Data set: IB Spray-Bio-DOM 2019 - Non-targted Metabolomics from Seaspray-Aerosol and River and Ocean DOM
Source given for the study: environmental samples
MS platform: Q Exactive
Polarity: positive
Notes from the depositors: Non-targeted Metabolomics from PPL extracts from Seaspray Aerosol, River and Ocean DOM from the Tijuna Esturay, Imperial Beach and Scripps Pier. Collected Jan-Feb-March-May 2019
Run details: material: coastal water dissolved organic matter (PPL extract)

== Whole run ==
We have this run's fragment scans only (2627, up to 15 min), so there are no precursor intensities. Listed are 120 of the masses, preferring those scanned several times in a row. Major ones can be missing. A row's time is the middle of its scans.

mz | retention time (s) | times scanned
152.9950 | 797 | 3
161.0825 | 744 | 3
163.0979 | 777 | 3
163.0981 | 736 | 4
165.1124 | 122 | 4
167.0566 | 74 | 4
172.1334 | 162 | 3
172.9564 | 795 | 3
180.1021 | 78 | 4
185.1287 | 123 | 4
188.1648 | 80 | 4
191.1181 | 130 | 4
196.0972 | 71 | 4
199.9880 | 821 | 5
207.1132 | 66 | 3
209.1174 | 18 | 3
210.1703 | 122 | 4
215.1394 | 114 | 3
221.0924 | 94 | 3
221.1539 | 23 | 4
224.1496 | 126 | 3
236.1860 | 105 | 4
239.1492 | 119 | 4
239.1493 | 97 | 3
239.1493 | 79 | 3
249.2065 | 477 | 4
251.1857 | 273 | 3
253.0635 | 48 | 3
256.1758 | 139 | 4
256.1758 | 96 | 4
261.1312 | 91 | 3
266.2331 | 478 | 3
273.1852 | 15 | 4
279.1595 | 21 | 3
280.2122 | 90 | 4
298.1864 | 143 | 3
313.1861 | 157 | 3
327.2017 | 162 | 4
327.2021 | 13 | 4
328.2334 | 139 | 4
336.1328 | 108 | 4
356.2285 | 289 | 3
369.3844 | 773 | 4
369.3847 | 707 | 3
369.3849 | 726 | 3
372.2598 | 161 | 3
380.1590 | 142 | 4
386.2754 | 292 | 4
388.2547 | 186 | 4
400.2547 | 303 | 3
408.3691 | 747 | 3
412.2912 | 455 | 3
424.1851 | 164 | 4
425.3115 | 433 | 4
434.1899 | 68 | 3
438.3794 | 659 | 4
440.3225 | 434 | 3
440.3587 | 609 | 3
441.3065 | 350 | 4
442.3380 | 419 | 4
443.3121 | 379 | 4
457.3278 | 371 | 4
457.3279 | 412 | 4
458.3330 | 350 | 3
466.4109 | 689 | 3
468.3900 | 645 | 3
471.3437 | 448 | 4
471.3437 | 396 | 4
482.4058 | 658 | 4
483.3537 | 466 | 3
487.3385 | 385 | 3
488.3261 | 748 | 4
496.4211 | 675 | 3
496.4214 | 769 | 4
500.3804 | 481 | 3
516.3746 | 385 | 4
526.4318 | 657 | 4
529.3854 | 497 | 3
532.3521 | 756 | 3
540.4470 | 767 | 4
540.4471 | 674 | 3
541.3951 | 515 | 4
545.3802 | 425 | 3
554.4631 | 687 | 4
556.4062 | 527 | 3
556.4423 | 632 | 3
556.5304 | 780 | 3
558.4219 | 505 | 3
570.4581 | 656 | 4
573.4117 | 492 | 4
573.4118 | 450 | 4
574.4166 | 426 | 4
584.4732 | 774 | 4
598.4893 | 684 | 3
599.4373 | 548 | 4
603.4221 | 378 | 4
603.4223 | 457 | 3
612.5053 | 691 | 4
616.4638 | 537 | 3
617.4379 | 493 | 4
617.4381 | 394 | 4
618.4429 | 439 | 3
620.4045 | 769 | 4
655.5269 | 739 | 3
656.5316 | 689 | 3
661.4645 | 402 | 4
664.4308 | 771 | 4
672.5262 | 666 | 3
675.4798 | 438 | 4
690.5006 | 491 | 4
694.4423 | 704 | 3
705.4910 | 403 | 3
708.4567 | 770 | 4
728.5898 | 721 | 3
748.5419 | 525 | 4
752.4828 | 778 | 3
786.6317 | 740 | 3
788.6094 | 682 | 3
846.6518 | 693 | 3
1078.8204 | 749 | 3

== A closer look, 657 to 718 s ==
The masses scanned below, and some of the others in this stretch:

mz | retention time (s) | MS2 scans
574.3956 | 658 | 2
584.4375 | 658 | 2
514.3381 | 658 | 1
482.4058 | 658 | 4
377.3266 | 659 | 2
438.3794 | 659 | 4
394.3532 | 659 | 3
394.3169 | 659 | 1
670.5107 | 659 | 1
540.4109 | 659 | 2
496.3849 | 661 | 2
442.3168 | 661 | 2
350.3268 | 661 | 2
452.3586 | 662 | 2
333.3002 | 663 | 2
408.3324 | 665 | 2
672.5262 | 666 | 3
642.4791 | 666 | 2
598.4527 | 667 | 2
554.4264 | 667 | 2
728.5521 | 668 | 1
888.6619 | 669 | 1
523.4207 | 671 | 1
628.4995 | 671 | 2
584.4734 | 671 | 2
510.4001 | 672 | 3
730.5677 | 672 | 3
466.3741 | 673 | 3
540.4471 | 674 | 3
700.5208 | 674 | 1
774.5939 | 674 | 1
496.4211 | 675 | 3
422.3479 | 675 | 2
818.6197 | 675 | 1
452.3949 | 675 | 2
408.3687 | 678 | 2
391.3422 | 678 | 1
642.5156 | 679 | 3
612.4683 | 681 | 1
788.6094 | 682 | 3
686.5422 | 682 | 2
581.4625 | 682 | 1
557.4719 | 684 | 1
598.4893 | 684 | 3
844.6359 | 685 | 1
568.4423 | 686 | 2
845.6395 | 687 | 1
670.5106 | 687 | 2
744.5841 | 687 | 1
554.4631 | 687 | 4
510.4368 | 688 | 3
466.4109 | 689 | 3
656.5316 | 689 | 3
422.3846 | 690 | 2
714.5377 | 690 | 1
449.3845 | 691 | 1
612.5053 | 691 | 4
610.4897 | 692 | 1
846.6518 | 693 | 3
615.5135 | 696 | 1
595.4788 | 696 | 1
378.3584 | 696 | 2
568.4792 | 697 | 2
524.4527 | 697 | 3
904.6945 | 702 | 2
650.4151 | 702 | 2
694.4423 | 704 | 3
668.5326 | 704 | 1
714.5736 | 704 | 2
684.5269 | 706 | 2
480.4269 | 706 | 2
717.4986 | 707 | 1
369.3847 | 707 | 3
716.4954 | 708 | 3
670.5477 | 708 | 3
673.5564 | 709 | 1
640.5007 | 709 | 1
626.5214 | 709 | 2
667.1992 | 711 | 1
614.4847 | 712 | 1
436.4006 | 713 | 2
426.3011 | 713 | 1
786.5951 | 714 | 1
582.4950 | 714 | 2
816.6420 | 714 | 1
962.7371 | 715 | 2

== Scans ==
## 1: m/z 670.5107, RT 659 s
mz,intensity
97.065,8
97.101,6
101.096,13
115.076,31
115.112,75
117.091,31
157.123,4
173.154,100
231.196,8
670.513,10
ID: C34H72NO11+; most likely C34H68O11 as [M+NH4]+. No structure assigned.
Peak assignments: 97.065: C6H9O+; 97.101: C7H13+; 101.096: C6H13O+; 115.076: C6H11O2+; 115.112: C7H15O+; 117.091: C6H13O2+; 173.154: C10H21O2+; 231.196: C13H27O3+; 670.513: C34H72NO11+ precursor

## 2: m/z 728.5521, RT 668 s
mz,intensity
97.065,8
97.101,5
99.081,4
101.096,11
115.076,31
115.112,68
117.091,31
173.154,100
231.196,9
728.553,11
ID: Best ion formula, uncertain: C37H78NO12+. Another ion of the same compound would help confirm this.
Peak assignments: 97.065: C6H9O+; 97.101: C7H13+; 99.081: C6H11O+; 101.096: C6H13O+; 115.076: C6H11O2+; 115.112: C7H15O+; 117.091: C6H13O2+; 173.154: C10H21O2+; 231.196: C13H27O3+; 728.553: C37H78NO12+ precursor

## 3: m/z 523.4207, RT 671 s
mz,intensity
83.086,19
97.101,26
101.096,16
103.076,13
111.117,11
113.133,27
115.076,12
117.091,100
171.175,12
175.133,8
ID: Best ion formula, uncertain: C28H59O8+. Another ion of the same compound would help confirm this.
Peak assignments: 83.086: C6H11+; 97.101: C7H13+; 101.096: C6H13O+; 103.076: C5H11O2+; 111.117: C8H15+; 113.133: C8H17+; 115.076: C6H11O2+; 117.091: C6H13O2+; 171.175: C11H23O+; 175.133: C9H19O3+

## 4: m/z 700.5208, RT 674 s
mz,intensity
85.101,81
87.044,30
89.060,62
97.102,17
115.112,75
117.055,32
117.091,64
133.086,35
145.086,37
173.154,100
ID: C35H74NO12+; most likely C35H70O12 as [M+NH4]+. No structure assigned.
Peak assignments: 85.101: C6H13+; 87.044: C4H7O2+; 89.060: C4H9O2+; 97.102: C7H13+; 115.112: C7H15O+; 117.055: C5H9O3+; 117.091: C6H13O2+; 145.086: C7H13O3+; 173.154: C10H21O2+

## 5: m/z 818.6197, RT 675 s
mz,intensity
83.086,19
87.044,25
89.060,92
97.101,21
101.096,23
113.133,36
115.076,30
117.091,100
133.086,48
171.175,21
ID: Best ion formula, uncertain: C41H88NO14+. Class: Organooxygen compounds.
Chance of each structure for C41H84O14 [M+NH4]+: CCCCCCCCOCC(C)OCC(C)OCC(C)OCC(C)OCC(C)OCC(C)OCC(C)OCCOCCOCCOCCOCCOCCO (in silico) (21%); other (79%)
Peak assignments: 83.086: C6H11+; 87.044: C4H7O2+; 89.060: C4H9O2+; 97.101: C7H13+; 101.096: C6H13O+; 113.133: C8H17+; 115.076: C6H11O2+; 117.091: C6H13O2+; 171.175: C11H23O+

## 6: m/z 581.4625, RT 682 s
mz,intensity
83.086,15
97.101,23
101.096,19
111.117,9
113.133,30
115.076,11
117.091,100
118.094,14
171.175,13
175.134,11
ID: Best ion formula, uncertain: C31H65O9+. Another ion of the same compound would help confirm this.
Peak assignments: 83.086: C6H11+; 97.101: C7H13+; 101.096: C6H13O+; 111.117: C8H15+; 113.133: C8H17+; 115.076: C6H11O2+; 117.091: C6H13O2+; 171.175: C11H23O+; 175.134: C9H19O3+

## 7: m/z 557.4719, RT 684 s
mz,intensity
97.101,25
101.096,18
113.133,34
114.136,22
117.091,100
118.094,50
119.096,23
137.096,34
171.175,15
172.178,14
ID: By mass alone: 171.175 C11H23O+, 137.096 C9H13O+, 117.091 C6H13O2+, 113.133 C8H17+, 101.096 C6H13O+, 97.101 C7H13+.

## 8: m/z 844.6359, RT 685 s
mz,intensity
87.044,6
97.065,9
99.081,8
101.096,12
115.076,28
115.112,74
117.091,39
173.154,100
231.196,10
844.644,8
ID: By mass alone: 173.154 C10H21O2+, 117.091 C6H13O2+, 115.112 C7H15O+, 115.076 C6H11O2+, 101.096 C6H13O+, 99.081 C6H11O+, 97.065 C6H9O+, 87.044 C4H7O2+.

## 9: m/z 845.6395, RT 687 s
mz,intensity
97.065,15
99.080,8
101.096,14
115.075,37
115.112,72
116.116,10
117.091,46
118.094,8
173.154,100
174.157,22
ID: By mass alone: 173.154 C10H21O2+, 117.091 C6H13O2+, 115.112 C7H15O+, 115.075 C6H11O2+, 101.096 C6H13O+, 99.080 C6H11O+, 97.065 C6H9O+.

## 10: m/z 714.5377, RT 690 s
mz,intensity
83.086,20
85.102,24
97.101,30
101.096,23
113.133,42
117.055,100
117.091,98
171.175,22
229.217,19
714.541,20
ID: Tentatively CCCCCCCCCCCCCCCC(=O)OCCOCCOCCOCCOCCOCCOCCOCCOCCOCCO or a related isomer (C36H72O12, [M+NH4]+). Class: Fatty Acyls. A better scan would help confirm this.
Peak assignments: 83.086: C6H11+; 85.102: C6H13+; 97.101: C7H13+; 101.096: C6H13O+; 113.133: C8H17+; 117.055: C5H9O3+; 117.091: C6H13O2+; 171.175: C11H23O+; 229.217: C14H29O2+; 714.541: C36H76NO12+ precursor

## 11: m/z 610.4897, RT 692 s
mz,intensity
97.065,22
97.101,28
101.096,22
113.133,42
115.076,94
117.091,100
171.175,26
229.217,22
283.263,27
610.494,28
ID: Best ion formula, uncertain: C32H68NO9+. Another ion of the same compound would help confirm this.
Peak assignments: 97.065: C6H9O+; 97.101: C7H13+; 101.096: C6H13O+; 113.133: C8H17+; 115.076: C6H11O2+; 117.091: C6H13O2+; 171.175: C11H23O+; 229.217: C14H29O2+; 283.263: C18H35O2+; 610.494: C32H68NO9+ precursor

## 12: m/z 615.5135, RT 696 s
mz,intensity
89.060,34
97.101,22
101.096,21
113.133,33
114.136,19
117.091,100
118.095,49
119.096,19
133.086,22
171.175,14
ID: By mass alone: 171.175 C11H23O+, 117.091 C6H13O2+, 113.133 C8H17+, 101.096 C6H13O+, 97.101 C7H13+, 89.060 C4H9O2+. Possible markers: 89.060 (polyethylene glycol unit).

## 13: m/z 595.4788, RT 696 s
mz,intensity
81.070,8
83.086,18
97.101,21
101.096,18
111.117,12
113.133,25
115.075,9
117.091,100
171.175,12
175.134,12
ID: C32H67O9+; most likely C32H66O9 as [M+H]+. No structure assigned. Class: Organooxygen compounds.
Chance of each structure for C32H66O9 [M+H]+: CCCCCCCCOCC(C)OCC(C)OCC(C)OCC(C)OCC(C)OCC(C)OCC(C)OCC(C)O (in silico) (10%); other (90%)
Peak assignments: 81.070: C6H9+; 83.086: C6H11+; 97.101: C7H13+; 101.096: C6H13O+; 111.117: C8H15+; 113.133: C8H17+; 115.075: C6H11O2+; 117.091: C6H13O2+; 171.175: C11H23O+; 175.134: C9H19O3+

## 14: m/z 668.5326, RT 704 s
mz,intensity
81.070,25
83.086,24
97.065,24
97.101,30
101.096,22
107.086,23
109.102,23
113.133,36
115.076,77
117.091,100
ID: By mass alone: 117.091 C6H13O2+, 115.076 C6H11O2+, 113.133 C8H17+, 109.102 C8H13+, 107.086 C8H11+, 101.096 C6H13O+, 97.101 C7H13+, 97.065 C6H9O+, 83.086 C6H11+, 81.070 C6H9+.

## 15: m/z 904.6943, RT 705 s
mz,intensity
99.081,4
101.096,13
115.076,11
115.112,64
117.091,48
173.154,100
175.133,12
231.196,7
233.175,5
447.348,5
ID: Best ion formula, uncertain: C46H98NO15+.
Chance of each structure for C46H94O15 [M+NH4]+: CCCCOCC(C)OCC(C)OCC(C)OCC(C)OCC(C)OCC(C)OCC(C)OCC(C)OCC(C)OCC(C)OCC(C)OCC(C)OCC(C)OCC(C)O (43%); CCCCOC(C)COC(C)COC(C)COC(C)COC(C)COC(C)COC(C)COC(C)COC(C)COC(C)COC(C)COC(C)COC(C)COC(C)CO (9%); other (48%)
Peak assignments: 99.081: C6H11O+; 101.096: C6H13O+; 115.076: C6H11O2+; 115.112: C7H15O+; 117.091: C6H13O2+; 173.154: C10H21O2+; 175.133: C9H19O3+; 231.196: C13H27O3+; 233.175: C12H25O4+; 447.348: C28H47O4+

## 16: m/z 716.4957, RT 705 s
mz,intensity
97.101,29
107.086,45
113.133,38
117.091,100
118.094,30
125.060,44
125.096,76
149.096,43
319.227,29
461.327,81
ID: Tentatively CCC1(C2OC(C3OC(CO)(OC)C(C)CC3C)CC2C)CCC(C2(C)CCC3(CC(O)C(C)C(C(C)C(OC)C(C)C(=O)OC)O3)O2)O1 or a related isomer (C38H66O11, [M+NH4]+).
Chance of each structure for C38H66O11 [M+NH4]+: CCC1(C2OC(C3OC(CO)(OC)C(C)CC3C)CC2C)CCC(C2(C)CCC3(CC(O)C(C)C(C(C)C(OC)C(C)C(=O)OC)O3)O2)O1 (11%); CCOC(=O)C(C)C(OC)C(C)C1OC2(CCC(C)(C3CCC(CC)(C4OC(C5OC(O)(CO)C(C)CC5C)CC4C)O3)O2)CC(O)C1C (in silico) (3%); other (86%)
Peak assignments: 97.101: C7H13+; 107.086: C8H11+; 113.133: C8H17+; 117.091: C6H13O2+; 125.060: C7H9O2+; 125.096: C8H13O+; 149.096: C10H13O+; 319.227: C20H31O3+

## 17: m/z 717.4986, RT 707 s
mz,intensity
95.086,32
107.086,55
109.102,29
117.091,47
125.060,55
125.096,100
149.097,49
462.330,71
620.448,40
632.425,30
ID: Tentatively CCC1(C2OC(C3OC(CO)(OC)C(C)CC3C)CC2C)CCC(C2(C)CCC3(CC(O)C(C)C(C(C)C(OC)C(C)C(=O)OC)O3)O2)O1 or a related isomer (C38H66O11, [M+NH4]+). What was isolated is the M+1 isotope of that ion.

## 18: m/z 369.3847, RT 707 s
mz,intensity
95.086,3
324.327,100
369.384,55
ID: Likely Stearamidopropyl dimethylamine, CCCCCCCCCCCCCCCCCC(=O)NCCCN(C)C or a close isomer (C23H48N2O, [M+H]+). Class: Fatty Acyls.
Peak assignments: 324.327: C21H42NO+ loss of C2H7N; 369.384: C23H49N2O+ precursor

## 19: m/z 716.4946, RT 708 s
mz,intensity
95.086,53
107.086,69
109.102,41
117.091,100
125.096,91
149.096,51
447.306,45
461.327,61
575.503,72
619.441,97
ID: Tentatively CCC1(C2OC(C3OC(CO)(OC)C(C)CC3C)CC2C)CCC(C2(C)CCC3(CC(O)C(C)C(C(C)C(OC)C(C)C(=O)OC)O3)O2)O1 or a related isomer (C38H66O11, [M+NH4]+).
Chance of each structure for C38H66O11 [M+NH4]+: CCC1(C2OC(C3OC(CO)(OC)C(C)CC3C)CC2C)CCC(C2(C)CCC3(CC(O)C(C)C(C(C)C(OC)C(C)C(=O)OC)O3)O2)O1 (11%); CCOC(=O)C(C)C(OC)C(C)C1OC2(CCC(C)(C3CCC(CC)(C4OC(C5OC(O)(CO)C(C)CC5C)CC4C)O3)O2)CC(O)C1C (in silico) (3%); other (86%)
Peak assignments: 95.086: C7H11+; 107.086: C8H11+; 109.102: C8H13+; 117.091: C6H13O2+; 125.096: C8H13O+; 149.096: C10H13O+; 575.503: C37H67O4+ loss of CH3NO7

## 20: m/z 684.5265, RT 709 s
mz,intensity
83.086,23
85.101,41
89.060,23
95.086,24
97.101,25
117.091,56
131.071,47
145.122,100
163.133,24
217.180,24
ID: By mass alone: 163.133 C8H19O3+, 145.122 C8H17O2+, 131.071 C6H11O3+, 117.091 C6H13O2+, 97.101 C7H13+, 95.086 C7H11+, 89.060 C4H9O2+, 85.101 C6H13+, 83.086 C6H11+. Possible markers: 89.060 (polyethylene glycol unit). Tentative formulas, best first: C35H74NO11+ 0.32.

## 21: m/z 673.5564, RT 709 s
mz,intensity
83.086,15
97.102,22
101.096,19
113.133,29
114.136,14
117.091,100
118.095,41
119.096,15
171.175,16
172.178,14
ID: By mass alone: 171.175 C11H23O+, 117.091 C6H13O2+, 113.133 C8H17+, 101.096 C6H13O+, 97.102 C7H13+, 83.086 C6H11+.

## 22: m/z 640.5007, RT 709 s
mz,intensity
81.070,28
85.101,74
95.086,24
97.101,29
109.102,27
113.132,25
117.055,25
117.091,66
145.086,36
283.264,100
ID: Best ion formula, uncertain: C33H70NO10+. Another ion of the same compound would help confirm this.
Peak assignments: 81.070: C6H9+; 85.101: C6H13+; 95.086: C7H11+; 97.101: C7H13+; 109.102: C8H13+; 113.132: C8H17+; 117.055: C5H9O3+; 117.091: C6H13O2+; 145.086: C7H13O3+; 283.264: C18H35O2+

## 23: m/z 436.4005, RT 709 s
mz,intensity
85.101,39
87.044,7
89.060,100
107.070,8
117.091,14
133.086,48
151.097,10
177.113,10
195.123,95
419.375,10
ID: Likely 2-[2-[2-(2-hexadecoxyethoxy)ethoxy]ethoxy]ethanol, CCCCCCCCCCCCCCCCOCCOCCOCCOCCO or a close isomer (C24H50O5, [M+NH4]+).
Peak assignments: 85.101: C6H13+; 87.044: C4H7O2+; 107.070: C4H11O3+; 117.091: C6H13O2+; 151.097: C6H15O4+; 195.123: C8H19O5+; 419.375: C24H51O5+ loss of NH3

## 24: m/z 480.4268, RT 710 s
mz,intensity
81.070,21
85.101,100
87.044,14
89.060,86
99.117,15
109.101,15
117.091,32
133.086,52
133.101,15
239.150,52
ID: Tentatively 2-[2-[2-[2-(2-hexadecoxyethoxy)ethoxy]ethoxy]ethoxy]ethanol, CCCCCCCCCCCCCCCCOCCOCCOCCOCCOCCO or a related isomer (C26H54O6, [M+NH4]+). Class: Organooxygen compounds.
Chance of each structure for C26H54O6 [M+NH4]+: 2-[2-[2-[2-(2-hexadecoxyethoxy)ethoxy]ethoxy]ethoxy]ethanol, CCCCCCCCCCCCCCCCOCCOCCOCCOCCOCCO (34%); other (66%)
Peak assignments: 81.070: C6H9+; 85.101: C6H13+; 87.044: C4H7O2+; 99.117: C7H15+; 109.101: C8H13+; 117.091: C6H13O2+; 239.150: C10H23O6+

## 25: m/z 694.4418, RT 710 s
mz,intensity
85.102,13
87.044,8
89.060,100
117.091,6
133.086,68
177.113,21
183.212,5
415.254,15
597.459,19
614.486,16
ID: Tentatively CCCCCCCCCCCCCOCCOCCOCCOCCOCCOCCOCCOCCOCCOS(=O)(=O)O or a related isomer (C31H64O13S, [M+NH4]+).
Chance of each structure for C31H64O13S [M+NH4]+: CCCCCCCCCCCCCOCCOCCOCCOCCOCCOCCOCCOCCOCCOS(=O)(=O)O (35%); other (65%)
Peak assignments: 85.102: C6H13+; 87.044: C4H7O2+; 89.060: C4H9O2+; 117.091: C6H13O2+; 177.113: C8H17O4+; 183.212: C13H27+; 415.254: C18H39O10+; 597.459: C31H65O10+ loss of H3NO3S

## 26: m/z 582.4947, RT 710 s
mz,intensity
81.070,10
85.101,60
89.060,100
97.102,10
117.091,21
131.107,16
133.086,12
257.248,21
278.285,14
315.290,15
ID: Tentatively CCCCCCCCCCCCCCOCC(C)OCC(C)OCC(C)OCCOCCOCCOCCO or a related isomer (C31H64O8, [M+NH4]+). Class: Organooxygen compounds.
Peak assignments: 81.070: C6H9+; 85.101: C6H13+; 97.102: C7H13+; 117.091: C6H13O2+; 131.107: C7H15O2+; 257.248: C16H33O2+; 278.285: C19H36N+; 315.290: C19H39O3+

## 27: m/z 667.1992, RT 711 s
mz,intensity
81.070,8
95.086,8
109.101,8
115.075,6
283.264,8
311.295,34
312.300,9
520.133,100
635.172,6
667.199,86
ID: By mass alone: 115.075 C6H11O2+, 109.101 C8H13+, 95.086 C7H11+, 81.070 C6H9+.

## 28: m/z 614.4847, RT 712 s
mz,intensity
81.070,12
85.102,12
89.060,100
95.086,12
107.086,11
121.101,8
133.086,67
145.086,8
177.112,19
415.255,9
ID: C31H68NO10+; most likely C31H64O10 as [M+NH4]+. No structure assigned. Class: Organooxygen compounds.
Chance of each structure for C31H64O10 [M+NH4]+: CCCCCCCCCCCCCOCCOCCOCCOCCOCCOCCOCCOCCOCCO (18%); other (82%)
Peak assignments: 81.070: C6H9+; 85.102: C6H13+; 89.060: C4H9O2+; 95.086: C7H11+; 107.086: C8H11+; 121.101: C9H13+; 145.086: C7H13O3+; 177.112: C8H17O4+; 415.255: C18H39O10+ loss of C13H29N

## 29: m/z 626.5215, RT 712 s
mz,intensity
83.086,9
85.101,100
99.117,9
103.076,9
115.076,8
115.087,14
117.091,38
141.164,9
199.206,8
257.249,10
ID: C33H72NO9+; most likely C33H68O9 as [M+NH4]+. No structure assigned. Class: Organooxygen compounds. A better scan would help confirm this.
Peak assignments: 83.086: C6H11+; 85.101: C6H13+; 99.117: C7H15+; 103.076: C5H11O2+; 115.076: C6H11O2+; 117.091: C6H13O2+; 141.164: C10H21+; 199.206: C13H27O+; 257.249: C16H33O2+

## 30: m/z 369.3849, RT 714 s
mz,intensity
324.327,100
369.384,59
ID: Likely Stearamidopropyl dimethylamine, CCCCCCCCCCCCCCCCCC(=O)NCCCN(C)C or a close isomer (C23H48N2O, [M+H]+).
Peak assignments: 324.327: C21H42NO+ loss of C2H7N; 369.384: C23H49N2O+ precursor

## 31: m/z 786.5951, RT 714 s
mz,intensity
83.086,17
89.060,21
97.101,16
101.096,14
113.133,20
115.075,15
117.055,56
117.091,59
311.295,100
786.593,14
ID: Tentatively CCCCCCCCCCCCCCCCCC(=O)OCCOCCOCCOCCOCCOCCOCCOCCOCCOCCOCCO or a related isomer (C40H80O13, [M+NH4]+). A better scan would help confirm this.
Peak assignments: 83.086: C6H11+; 89.060: C4H9O2+; 97.101: C7H13+; 101.096: C6H13O+; 113.133: C8H17+; 115.075: C6H11O2+; 117.055: C5H9O3+; 117.091: C6H13O2+; 311.295: C20H39O2+; 786.593: C40H84NO13+ precursor

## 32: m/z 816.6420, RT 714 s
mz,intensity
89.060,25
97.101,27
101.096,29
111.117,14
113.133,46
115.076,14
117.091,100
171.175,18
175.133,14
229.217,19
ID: C42H90NO13+; most likely C42H86O13 as [M+NH4]+. No structure assigned. Class: Organooxygen compounds.
Chance of each structure for C42H86O13 [M+NH4]+: CCCCCCCCOCC(C)OCC(C)OCC(C)OCC(C)OCC(C)OCC(C)OCC(C)OCC(C)OCC(C)OCC(C)OCCOCCO (in silico) (10%); other (90%)
Peak assignments: 89.060: C4H9O2+; 97.101: C7H13+; 101.096: C6H13O+; 111.117: C8H15+; 113.133: C8H17+; 115.076: C6H11O2+; 117.091: C6H13O2+; 171.175: C11H23O+; 175.133: C9H19O3+; 229.217: C14H29O2+

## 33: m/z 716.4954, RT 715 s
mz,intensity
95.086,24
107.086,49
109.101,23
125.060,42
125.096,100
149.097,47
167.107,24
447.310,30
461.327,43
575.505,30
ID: Tentatively CCC1(C2OC(C3OC(CO)(OC)C(C)CC3C)CC2C)CCC(C2(C)CCC3(CC(O)C(C)C(C(C)C(OC)C(C)C(=O)OC)O3)O2)O1 or a related isomer (C38H66O11, [M+NH4]+).
Chance of each structure for C38H66O11 [M+NH4]+: CCC1(C2OC(C3OC(CO)(OC)C(C)CC3C)CC2C)CCC(C2(C)CCC3(CC(O)C(C)C(C(C)C(OC)C(C)C(=O)OC)O3)O2)O1 (11%); CCOC(=O)C(C)C(OC)C(C)C1OC2(CCC(C)(C3CCC(CC)(C4OC(C5OC(O)(CO)C(C)CC5C)CC4C)O3)O2)CC(O)C1C (in silico) (3%); other (86%)
Peak assignments: 95.086: C7H11+; 107.086: C8H11+; 109.101: C8H13+; 125.060: C7H9O2+; 125.096: C8H13O+; 149.097: C10H13O+; 167.107: C10H15O2+; 575.505: C37H67O4+ loss of CH3NO7

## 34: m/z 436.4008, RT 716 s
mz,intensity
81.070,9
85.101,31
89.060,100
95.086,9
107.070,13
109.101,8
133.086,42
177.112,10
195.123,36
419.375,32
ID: Tentatively 2-[2-[2-(2-hexadecoxyethoxy)ethoxy]ethoxy]ethanol, CCCCCCCCCCCCCCCCOCCOCCOCCOCCO or a related isomer (C24H50O5, [M+NH4]+). Class: Organooxygen compounds.
Peak assignments: 81.070: C6H9+; 85.101: C6H13+; 95.086: C7H11+; 107.070: C4H11O3+; 109.101: C8H13+; 195.123: C8H19O5+; 419.375: C24H51O5+ loss of NH3

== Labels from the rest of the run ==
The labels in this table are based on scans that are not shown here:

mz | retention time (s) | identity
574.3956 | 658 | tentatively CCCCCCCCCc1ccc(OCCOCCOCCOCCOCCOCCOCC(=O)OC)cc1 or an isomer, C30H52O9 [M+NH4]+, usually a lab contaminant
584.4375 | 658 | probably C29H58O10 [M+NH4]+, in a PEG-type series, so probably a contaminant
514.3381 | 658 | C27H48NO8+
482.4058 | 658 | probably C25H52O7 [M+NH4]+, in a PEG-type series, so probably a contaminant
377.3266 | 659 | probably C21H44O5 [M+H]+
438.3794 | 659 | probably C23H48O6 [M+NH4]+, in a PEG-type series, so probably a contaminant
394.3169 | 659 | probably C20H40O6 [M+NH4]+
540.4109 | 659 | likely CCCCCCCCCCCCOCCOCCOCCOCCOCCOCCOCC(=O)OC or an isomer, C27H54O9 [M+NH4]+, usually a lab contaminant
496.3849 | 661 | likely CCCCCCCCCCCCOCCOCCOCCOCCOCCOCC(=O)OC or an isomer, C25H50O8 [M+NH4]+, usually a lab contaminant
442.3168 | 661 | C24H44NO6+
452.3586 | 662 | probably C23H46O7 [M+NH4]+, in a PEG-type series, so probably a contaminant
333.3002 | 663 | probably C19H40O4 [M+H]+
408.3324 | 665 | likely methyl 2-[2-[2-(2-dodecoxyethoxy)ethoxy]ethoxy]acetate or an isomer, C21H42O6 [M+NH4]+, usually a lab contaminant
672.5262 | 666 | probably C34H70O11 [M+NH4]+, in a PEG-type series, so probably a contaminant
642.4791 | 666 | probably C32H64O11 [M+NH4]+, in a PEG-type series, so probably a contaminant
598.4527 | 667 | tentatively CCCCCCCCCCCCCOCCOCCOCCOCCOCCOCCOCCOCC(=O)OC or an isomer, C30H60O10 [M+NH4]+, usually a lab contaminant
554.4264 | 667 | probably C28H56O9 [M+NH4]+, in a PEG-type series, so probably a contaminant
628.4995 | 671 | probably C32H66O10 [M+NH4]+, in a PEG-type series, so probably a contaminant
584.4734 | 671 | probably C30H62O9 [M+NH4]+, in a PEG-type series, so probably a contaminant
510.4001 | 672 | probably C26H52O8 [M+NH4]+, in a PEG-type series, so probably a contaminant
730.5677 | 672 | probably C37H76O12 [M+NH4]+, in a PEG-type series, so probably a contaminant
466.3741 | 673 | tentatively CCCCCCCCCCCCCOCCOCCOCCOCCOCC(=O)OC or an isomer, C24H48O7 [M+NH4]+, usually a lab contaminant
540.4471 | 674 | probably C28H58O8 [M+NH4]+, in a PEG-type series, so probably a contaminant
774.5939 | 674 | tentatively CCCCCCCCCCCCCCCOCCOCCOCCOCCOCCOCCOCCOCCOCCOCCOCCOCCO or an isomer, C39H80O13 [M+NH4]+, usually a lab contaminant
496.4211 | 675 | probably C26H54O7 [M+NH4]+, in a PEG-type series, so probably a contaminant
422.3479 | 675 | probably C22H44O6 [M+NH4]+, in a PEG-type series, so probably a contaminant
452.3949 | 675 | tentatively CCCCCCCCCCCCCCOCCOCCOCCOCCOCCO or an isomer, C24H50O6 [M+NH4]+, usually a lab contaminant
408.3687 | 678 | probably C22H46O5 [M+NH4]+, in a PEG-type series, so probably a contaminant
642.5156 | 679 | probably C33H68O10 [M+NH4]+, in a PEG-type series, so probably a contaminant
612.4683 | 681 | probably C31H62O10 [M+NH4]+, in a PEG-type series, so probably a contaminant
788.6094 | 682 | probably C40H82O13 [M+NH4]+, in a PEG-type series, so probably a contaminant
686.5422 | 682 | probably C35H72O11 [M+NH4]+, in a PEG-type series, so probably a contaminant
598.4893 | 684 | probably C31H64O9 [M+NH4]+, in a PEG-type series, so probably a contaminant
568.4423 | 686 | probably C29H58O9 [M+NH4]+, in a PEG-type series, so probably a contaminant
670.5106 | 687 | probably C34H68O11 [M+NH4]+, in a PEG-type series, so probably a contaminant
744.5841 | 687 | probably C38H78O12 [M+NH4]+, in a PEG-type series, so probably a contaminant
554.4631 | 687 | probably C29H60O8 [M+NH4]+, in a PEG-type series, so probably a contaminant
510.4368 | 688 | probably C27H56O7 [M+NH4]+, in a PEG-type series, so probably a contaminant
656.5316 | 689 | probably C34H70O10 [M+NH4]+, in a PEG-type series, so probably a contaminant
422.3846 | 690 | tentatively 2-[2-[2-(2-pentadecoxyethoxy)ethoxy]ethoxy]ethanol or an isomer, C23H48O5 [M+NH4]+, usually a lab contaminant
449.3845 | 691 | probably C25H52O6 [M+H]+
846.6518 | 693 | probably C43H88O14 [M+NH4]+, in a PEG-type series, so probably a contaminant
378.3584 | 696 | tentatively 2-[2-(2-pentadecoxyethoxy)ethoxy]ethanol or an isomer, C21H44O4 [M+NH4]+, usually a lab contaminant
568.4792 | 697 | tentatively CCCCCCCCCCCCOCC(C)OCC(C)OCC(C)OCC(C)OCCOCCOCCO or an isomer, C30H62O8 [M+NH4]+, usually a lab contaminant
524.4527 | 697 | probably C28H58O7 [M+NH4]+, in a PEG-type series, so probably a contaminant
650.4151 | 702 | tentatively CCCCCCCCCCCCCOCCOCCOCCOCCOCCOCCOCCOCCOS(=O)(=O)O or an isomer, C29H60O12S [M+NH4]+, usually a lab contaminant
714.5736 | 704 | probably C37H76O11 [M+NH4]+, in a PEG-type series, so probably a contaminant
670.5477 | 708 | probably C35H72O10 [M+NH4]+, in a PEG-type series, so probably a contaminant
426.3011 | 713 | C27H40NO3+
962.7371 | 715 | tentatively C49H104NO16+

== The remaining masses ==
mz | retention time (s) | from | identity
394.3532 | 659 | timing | probably [M+NH4]+ of the molecule that gives 377.3266 (C21H44O5)
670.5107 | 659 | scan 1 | probably C34H68O11 [M+NH4]+, in a PEG-type series, so probably a contaminant
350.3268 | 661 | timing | probably [M+NH4]+ of the molecule that gives 333.3002 (C19H40O4)
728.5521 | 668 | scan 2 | tentatively C37H78NO12+
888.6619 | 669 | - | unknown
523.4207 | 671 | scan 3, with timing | probably [M+H]+ of the molecule that gives 540.4471 (C28H58O8), in a PEG-type series, so probably a contaminant
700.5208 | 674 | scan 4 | probably C35H70O12 [M+NH4]+, in a PEG-type series, so probably a contaminant
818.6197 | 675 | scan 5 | tentatively C41H88NO14+, in a PEG-type series, so probably a contaminant
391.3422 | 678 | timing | probably [M+H]+ of the molecule that gives 408.3687 (C22H46O5), in a PEG-type series, so probably a contaminant
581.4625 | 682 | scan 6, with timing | probably [M+H]+ of the molecule that gives 598.4893 (C31H64O9), in a PEG-type series, so probably a contaminant
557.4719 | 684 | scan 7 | unknown
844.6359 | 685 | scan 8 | unknown
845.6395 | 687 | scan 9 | unknown
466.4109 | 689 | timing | probably [M+NH4]+ of the molecule that gives 449.3845 (C25H52O6)
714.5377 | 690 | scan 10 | tentatively CCCCCCCCCCCCCCCC(=O)OCCOCCOCCOCCOCCOCCOCCOCCOCCOCCO or an isomer, C36H72O12 [M+NH4]+, usually a lab contaminant
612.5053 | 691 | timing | probably [M+NH4]+ of the molecule that gives 595.4788 (C32H66O9)
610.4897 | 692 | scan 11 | tentatively C32H68NO9+
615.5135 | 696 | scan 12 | unknown
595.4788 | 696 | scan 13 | probably C32H66O9 [M+H]+
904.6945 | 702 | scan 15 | tentatively C46H98NO15+
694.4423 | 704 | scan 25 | tentatively CCCCCCCCCCCCCOCCOCCOCCOCCOCCOCCOCCOCCOCCOS(=O)(=O)O or an isomer, C31H64O13S [M+NH4]+, usually a lab contaminant
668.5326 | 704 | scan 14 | unknown
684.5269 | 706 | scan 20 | unknown
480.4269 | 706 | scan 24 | tentatively 2-[2-[2-[2-(2-hexadecoxyethoxy)ethoxy]ethoxy]ethoxy]ethanol or an isomer, C26H54O6 [M+NH4]+, usually a lab contaminant
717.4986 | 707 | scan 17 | perhaps an isotope peak of C38H70NO11+
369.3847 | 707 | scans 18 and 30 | likely Stearamidopropyl dimethylamine or an isomer, C23H48N2O [M+H]+, usually a lab contaminant
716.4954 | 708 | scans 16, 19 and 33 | tentatively CCC1(C2OC(C3OC(CO)(OC)C(C)CC3C)CC2C)CCC(C2(C)CCC3(CC(O)C(C)C(C(C)C(OC)C(C)C(=O)OC)O3)O2)O1 or an isomer, C38H66O11 [M+NH4]+
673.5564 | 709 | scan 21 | unknown
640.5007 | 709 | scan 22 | tentatively C33H70NO10+
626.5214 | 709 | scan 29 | probably C33H68O9 [M+NH4]+, in a PEG-type series, so probably a contaminant
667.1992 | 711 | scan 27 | unknown
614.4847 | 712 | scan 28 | probably C31H64O10 [M+NH4]+
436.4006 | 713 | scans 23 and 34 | likely 2-[2-[2-(2-hexadecoxyethoxy)ethoxy]ethoxy]ethanol or an isomer, C24H50O5 [M+NH4]+, usually a lab contaminant
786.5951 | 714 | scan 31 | tentatively CCCCCCCCCCCCCCCCCC(=O)OCCOCCOCCOCCOCCOCCOCCOCCOCCOCCOCCO or an isomer, C40H80O13 [M+NH4]+, usually a lab contaminant
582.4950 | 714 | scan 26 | tentatively CCCCCCCCCCCCCCOCC(C)OCC(C)OCC(C)OCCOCCOCCOCCO or an isomer, C31H64O8 [M+NH4]+, usually a lab contaminant
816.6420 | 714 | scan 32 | probably C42H86O13 [M+NH4]+

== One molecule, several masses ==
- At 659 s, 2 masses probably come from one molecule, C21H44O5: 377.3266 [M+H]+ and 394.3532 [M+NH4]+.
- At 663 s, 2 masses probably come from one molecule, C19H40O4: 333.3002 [M+H]+ and 350.3268 [M+NH4]+.
- At 674 s, 2 masses probably come from one molecule, C28H58O8, in a PEG-type series, so probably a contaminant: 540.4471 [M+NH4]+ and 523.4207 [M+H]+.
- At 678 s, 2 masses probably come from one molecule, C22H46O5, in a PEG-type series, so probably a contaminant: 408.3687 [M+NH4]+ and 391.3422 [M+H]+.
- At 684 s, 2 masses probably come from one molecule, C31H64O9, in a PEG-type series, so probably a contaminant: 598.4893 [M+NH4]+ and 581.4625 [M+H]+.
- At 691 s, 2 masses probably come from one molecule, C25H52O6: 449.3845 [M+H]+ and 466.4109 [M+NH4]+.
- At 696 s, 2 masses probably come from one molecule, C32H66O9: 595.4788 [M+H]+ and 612.5053 [M+NH4]+.